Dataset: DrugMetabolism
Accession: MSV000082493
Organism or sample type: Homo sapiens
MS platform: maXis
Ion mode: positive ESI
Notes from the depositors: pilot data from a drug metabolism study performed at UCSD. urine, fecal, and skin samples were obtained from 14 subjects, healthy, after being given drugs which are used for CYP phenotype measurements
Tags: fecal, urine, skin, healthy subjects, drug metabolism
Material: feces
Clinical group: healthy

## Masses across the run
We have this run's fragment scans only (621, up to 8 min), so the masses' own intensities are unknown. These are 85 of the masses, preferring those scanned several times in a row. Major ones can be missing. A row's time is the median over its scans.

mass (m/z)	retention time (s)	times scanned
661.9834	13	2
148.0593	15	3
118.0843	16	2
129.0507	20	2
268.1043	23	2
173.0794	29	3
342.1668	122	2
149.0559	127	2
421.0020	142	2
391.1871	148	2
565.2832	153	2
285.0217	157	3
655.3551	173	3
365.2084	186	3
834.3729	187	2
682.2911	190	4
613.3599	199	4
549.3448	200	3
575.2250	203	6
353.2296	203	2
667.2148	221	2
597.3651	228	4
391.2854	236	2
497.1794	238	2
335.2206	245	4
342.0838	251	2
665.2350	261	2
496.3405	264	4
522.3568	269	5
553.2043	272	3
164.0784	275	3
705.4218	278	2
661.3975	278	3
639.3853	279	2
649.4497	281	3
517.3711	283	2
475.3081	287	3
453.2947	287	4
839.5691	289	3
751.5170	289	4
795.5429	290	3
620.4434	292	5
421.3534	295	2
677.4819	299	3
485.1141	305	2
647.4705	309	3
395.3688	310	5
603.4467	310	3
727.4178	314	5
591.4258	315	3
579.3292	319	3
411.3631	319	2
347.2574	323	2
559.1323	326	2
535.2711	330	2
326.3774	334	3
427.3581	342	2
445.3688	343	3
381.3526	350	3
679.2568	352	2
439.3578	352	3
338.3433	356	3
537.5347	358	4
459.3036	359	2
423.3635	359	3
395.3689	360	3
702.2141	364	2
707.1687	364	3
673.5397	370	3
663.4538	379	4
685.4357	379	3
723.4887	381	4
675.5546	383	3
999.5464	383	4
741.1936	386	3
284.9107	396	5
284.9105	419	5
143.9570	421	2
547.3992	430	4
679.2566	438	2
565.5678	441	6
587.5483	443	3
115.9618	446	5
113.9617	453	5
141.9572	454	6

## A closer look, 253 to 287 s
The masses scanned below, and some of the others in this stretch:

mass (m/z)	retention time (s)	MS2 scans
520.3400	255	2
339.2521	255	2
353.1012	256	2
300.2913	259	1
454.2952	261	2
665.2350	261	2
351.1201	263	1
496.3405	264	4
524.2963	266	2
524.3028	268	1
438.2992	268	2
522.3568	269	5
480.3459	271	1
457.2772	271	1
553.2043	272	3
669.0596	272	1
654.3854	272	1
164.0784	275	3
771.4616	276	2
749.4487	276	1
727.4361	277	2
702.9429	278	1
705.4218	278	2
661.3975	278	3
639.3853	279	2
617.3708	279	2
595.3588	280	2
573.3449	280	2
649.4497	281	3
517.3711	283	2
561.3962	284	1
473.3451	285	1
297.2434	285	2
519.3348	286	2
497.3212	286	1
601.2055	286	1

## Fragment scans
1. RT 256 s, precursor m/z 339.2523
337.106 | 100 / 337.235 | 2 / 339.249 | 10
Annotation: Ion formula probably C18H36NaO4+. This scan alone may not settle the call. Much of the strong signal is not assigned to this ion.

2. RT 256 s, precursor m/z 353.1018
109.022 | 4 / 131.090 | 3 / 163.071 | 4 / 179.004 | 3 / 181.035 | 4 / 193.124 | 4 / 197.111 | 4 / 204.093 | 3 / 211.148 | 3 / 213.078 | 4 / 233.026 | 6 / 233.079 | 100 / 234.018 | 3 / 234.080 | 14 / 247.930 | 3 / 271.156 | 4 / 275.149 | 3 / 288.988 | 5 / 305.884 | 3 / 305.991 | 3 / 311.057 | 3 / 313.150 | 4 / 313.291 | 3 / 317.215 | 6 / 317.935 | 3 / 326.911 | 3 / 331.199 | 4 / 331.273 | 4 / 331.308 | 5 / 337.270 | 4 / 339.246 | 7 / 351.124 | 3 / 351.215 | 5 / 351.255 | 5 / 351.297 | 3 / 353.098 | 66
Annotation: Likely formula C18H18O6 ([M+Na]+, ion C18H18NaO6+). This scan alone may not settle the call. (p = 0.83).
Ranked candidates for C18H18O6 [M+Na]+: O=C(OCCOCCOC(=O)c1ccccc1O)c1ccccc1 (in silico), p=0.18 | something else, p=0.82
Annotated peaks: 163.071 = C8H12NaO2+ | 353.098 = precursor

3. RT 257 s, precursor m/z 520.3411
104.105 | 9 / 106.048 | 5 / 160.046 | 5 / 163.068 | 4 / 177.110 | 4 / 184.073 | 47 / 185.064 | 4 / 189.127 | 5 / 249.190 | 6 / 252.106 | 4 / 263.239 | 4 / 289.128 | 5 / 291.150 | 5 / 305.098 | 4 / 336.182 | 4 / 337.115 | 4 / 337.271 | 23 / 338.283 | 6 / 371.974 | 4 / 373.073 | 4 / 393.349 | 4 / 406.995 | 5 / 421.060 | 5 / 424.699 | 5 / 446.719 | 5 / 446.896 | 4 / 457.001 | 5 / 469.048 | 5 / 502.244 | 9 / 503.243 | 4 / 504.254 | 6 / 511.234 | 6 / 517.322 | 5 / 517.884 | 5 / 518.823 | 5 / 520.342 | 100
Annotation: Tentatively the lipid LPC 18:2 (C26H50NO7P, [M+H]+). (p = 0.58).
Annotated peaks: 106.048 = C3H8NO3+ | 184.073 = C5H15NO4P+ | 189.127 = C13H17O+ | 337.271 = C21H37O3+ | 520.342 = precursor

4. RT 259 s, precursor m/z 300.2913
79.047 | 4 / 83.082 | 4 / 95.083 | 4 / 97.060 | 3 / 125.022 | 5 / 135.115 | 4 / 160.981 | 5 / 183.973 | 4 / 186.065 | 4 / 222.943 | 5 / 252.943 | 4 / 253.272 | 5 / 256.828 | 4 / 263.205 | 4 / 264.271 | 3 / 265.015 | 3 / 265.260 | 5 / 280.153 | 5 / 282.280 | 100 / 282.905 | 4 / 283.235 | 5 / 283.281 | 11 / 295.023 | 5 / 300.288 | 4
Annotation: Likely formula C18H37NO2 ([M+H]+, ion C18H38NO2+). (p = 0.84).
Annotated peaks: 282.280 = C18H36NO+ loss of H2O | 300.288 = precursor

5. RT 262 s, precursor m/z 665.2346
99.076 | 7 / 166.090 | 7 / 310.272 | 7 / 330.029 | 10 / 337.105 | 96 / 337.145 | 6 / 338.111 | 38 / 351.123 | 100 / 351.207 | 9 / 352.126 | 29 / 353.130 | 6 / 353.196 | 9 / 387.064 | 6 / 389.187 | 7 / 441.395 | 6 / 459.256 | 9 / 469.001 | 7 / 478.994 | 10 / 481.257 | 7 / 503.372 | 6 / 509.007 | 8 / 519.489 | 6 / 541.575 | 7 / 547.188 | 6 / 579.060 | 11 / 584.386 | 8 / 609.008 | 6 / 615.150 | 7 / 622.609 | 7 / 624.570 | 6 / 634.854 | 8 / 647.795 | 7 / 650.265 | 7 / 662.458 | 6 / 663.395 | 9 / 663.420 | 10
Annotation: Candidate ion formulas, none certain: C39H37O10+ 0.15. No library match.

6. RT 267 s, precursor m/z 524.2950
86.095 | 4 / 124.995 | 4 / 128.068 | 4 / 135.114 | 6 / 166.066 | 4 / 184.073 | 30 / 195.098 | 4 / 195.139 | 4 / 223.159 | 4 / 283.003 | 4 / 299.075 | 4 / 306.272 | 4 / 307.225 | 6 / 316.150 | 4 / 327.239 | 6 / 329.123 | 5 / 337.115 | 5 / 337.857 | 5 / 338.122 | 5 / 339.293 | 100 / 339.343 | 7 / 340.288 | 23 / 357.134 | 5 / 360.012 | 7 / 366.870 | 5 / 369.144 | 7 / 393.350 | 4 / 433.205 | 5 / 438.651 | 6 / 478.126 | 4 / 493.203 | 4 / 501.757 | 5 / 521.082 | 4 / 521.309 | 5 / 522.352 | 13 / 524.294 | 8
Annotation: The ion is C24H47NO9P+. This scan alone may not settle the call.

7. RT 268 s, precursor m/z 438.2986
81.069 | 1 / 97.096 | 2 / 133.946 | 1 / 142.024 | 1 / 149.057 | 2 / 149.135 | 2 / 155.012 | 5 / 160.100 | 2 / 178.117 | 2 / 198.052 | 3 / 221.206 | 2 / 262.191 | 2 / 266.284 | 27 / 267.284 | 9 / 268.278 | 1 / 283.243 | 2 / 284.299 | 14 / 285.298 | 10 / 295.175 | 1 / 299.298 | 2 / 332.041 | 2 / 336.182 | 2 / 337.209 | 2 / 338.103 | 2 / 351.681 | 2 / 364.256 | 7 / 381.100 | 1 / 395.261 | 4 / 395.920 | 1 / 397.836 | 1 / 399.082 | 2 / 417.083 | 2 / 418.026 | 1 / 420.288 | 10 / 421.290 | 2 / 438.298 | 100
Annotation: Tentatively the lipid LPE O-16:1 (C21H44NO6P, [M+H]+). (p = 0.56).
Annotated peaks: 81.069 = C6H9+ | 142.024 = C2H9NO4P+ | 198.052 = C5H13NO5P+ | 266.284 = C18H36N+ | 364.256 = C18H39NO4P+ loss of C3H6O2 | 420.288 = C21H43NO5P+ loss of H2O | 438.298 = precursor

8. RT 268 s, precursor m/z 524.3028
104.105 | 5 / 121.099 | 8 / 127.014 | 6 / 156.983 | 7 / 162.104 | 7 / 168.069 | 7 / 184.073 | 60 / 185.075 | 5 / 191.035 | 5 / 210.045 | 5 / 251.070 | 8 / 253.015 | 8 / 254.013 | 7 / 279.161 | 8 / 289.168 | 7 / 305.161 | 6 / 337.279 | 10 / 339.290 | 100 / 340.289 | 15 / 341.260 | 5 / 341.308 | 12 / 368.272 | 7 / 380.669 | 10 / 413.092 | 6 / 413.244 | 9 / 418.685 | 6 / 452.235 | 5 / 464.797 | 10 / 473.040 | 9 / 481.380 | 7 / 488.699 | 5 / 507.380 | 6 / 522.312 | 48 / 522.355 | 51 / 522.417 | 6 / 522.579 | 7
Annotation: Likely formula C24H46NO9P ([M+H]+, ion C24H47NO9P+). This scan alone may not settle the call. (p = 0.86).
Annotated peaks: 127.014 = C2H8O4P+ | 184.073 = C5H15NO4P+ | 251.070 = C16H11O3+ | 339.290 = C21H39O3+ | 413.244 = C22H38O5P+ | 452.235 = C20H39NO8P+ loss of C4H8O

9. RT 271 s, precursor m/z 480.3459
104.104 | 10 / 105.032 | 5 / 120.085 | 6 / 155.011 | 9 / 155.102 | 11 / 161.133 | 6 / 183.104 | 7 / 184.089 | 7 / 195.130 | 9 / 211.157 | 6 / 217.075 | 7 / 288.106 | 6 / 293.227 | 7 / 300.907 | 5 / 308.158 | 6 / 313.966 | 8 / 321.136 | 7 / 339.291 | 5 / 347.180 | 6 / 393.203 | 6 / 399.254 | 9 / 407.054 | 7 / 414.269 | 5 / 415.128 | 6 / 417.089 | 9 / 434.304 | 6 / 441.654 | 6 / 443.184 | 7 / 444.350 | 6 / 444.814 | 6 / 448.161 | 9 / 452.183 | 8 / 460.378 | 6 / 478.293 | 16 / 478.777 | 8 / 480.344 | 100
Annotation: Ion formula probably C24H51NO6P+. This scan alone may not settle the call.

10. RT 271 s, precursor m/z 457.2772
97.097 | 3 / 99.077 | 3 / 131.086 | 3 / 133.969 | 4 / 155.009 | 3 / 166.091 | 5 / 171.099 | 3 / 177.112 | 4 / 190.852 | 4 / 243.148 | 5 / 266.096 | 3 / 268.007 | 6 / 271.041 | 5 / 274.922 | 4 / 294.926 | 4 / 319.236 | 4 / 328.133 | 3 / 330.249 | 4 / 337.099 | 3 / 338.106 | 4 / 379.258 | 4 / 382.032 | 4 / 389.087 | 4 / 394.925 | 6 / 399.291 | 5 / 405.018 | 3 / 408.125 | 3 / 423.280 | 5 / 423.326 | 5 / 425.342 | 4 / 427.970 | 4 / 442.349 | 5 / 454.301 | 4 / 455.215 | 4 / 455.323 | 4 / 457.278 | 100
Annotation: Ion formula probably C22H42NaO8+. Another ion of the same compound would help confirm this.

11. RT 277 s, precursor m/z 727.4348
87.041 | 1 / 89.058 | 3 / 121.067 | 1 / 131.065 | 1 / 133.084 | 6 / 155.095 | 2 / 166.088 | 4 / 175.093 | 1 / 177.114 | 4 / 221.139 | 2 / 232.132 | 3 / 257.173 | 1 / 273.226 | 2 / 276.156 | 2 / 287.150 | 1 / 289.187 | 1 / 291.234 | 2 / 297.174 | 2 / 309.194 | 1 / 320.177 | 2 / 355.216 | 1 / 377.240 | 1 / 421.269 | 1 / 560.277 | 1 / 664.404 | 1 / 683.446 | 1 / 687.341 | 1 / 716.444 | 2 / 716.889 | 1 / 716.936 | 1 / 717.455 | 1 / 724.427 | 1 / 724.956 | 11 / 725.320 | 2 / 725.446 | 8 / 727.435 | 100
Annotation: Precursor loses CO2 to 683.446. Low-mass fragments fit 89.058 C4H9O2+. Possible markers: 89.058 (polyethylene glycol unit). No confident formula. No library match.

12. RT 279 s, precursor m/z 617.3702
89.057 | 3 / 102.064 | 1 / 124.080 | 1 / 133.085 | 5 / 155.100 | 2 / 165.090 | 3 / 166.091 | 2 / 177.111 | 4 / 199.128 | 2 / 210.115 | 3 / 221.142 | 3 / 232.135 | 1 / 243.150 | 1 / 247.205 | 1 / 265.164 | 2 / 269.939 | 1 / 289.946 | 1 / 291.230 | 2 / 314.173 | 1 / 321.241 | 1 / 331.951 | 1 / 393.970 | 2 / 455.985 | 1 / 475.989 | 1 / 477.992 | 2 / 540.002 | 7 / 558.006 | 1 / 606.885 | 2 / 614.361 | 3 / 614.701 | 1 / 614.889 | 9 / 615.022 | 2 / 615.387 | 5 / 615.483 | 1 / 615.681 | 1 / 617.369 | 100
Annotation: Ion formula probably C28H57O14+. This scan alone may not settle the call.

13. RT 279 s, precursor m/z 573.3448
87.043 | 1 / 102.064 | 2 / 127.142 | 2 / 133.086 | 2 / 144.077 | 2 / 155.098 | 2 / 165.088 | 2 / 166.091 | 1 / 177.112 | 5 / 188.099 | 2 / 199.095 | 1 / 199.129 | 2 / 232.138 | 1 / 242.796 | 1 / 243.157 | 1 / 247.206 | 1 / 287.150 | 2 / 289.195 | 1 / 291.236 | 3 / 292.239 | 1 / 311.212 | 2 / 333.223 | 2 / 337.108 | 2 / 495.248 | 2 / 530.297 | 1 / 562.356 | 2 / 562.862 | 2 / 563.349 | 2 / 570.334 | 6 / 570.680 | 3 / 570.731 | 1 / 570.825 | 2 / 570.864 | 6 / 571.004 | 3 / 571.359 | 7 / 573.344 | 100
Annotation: Low-mass fragments fit 102.064 C3H8N3O+, 87.043 C4H7O2+. No confident formula. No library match.

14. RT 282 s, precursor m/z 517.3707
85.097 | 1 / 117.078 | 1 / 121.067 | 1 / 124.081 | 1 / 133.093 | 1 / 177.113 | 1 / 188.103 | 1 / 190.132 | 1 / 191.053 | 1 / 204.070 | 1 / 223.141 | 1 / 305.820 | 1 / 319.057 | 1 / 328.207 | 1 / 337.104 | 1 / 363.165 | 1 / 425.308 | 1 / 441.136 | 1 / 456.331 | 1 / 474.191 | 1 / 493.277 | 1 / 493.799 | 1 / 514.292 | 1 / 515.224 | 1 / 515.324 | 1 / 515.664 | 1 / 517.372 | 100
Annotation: Ion formula probably C26H54NaO8+. This scan alone may not settle the call.

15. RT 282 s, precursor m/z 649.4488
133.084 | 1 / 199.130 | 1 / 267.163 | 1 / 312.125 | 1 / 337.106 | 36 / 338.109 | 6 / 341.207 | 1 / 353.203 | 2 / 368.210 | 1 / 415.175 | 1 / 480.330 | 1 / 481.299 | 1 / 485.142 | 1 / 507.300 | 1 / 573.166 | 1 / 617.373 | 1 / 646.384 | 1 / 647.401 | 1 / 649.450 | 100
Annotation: Ion formula probably C32H66NaO11+. Another ion of the same compound would help confirm this.

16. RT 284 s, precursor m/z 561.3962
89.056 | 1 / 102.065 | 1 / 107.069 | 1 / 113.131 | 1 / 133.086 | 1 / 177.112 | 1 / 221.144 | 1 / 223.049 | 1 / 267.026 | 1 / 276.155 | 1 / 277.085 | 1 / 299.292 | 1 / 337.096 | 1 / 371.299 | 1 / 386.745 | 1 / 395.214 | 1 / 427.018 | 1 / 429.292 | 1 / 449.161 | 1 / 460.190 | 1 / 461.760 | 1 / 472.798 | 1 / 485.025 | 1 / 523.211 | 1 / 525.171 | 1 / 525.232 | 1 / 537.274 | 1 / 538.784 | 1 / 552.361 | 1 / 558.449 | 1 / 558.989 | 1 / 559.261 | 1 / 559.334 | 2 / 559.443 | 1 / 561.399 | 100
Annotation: Ion formula probably C28H58NaO9+. This scan alone may not settle the call.

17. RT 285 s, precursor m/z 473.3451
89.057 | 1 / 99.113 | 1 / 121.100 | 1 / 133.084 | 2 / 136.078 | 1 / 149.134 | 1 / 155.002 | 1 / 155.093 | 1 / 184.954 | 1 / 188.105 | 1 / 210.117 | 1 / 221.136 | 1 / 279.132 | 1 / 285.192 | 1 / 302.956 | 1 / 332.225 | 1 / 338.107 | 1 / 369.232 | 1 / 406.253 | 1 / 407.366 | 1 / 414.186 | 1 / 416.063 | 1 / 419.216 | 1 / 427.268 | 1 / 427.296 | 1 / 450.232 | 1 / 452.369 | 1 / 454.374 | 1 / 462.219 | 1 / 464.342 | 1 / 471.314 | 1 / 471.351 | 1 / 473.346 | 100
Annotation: Ion formula probably C26H49O7+. This scan alone may not settle the call.

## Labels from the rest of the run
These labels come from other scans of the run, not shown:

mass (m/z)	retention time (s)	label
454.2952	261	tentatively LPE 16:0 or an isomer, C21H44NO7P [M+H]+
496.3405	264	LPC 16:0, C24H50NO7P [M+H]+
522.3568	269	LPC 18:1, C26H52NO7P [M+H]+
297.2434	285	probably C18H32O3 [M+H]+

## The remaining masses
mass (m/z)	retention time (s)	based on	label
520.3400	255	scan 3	tentatively LPC 18:2, C26H50NO7P [M+H]+
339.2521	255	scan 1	tentatively C18H36NaO4+ (the spectrum may be mixed)
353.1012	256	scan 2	probably C18H18O6 [M+Na]+
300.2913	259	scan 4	probably C18H37NO2 [M+H]+
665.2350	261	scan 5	unknown
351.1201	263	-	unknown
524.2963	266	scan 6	probably C24H47NO9P+
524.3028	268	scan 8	probably C24H46NO9P [M+H]+
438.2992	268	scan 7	tentatively LPE O-16:1, C21H44NO6P [M+H]+
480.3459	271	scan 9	tentatively C24H51NO6P+
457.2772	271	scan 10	tentatively C22H42NaO8+
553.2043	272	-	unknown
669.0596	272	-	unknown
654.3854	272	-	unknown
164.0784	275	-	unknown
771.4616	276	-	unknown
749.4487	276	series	likely a PEG-type polymer or detergent, one of a series with steps of C2H4O
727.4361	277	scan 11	unknown
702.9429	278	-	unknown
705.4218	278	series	likely a PEG-type polymer or detergent, one of a series with steps of C2H4O
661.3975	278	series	likely a PEG-type polymer or detergent, one of a series with steps of C2H4O
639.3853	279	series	likely a PEG-type polymer or detergent, one of a series with steps of C2H4O
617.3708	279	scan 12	tentatively C28H57O14+, in a PEG-type series, so probably a contaminant
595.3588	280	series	likely a PEG-type polymer or detergent, one of a series with steps of C2H4O
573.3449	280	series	likely a PEG-type polymer or detergent, one of a series with steps of C2H4O
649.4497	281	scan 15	tentatively C32H66NaO11+
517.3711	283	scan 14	tentatively C26H54NaO8+
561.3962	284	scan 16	tentatively C28H58NaO9+
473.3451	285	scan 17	tentatively C26H49O7+
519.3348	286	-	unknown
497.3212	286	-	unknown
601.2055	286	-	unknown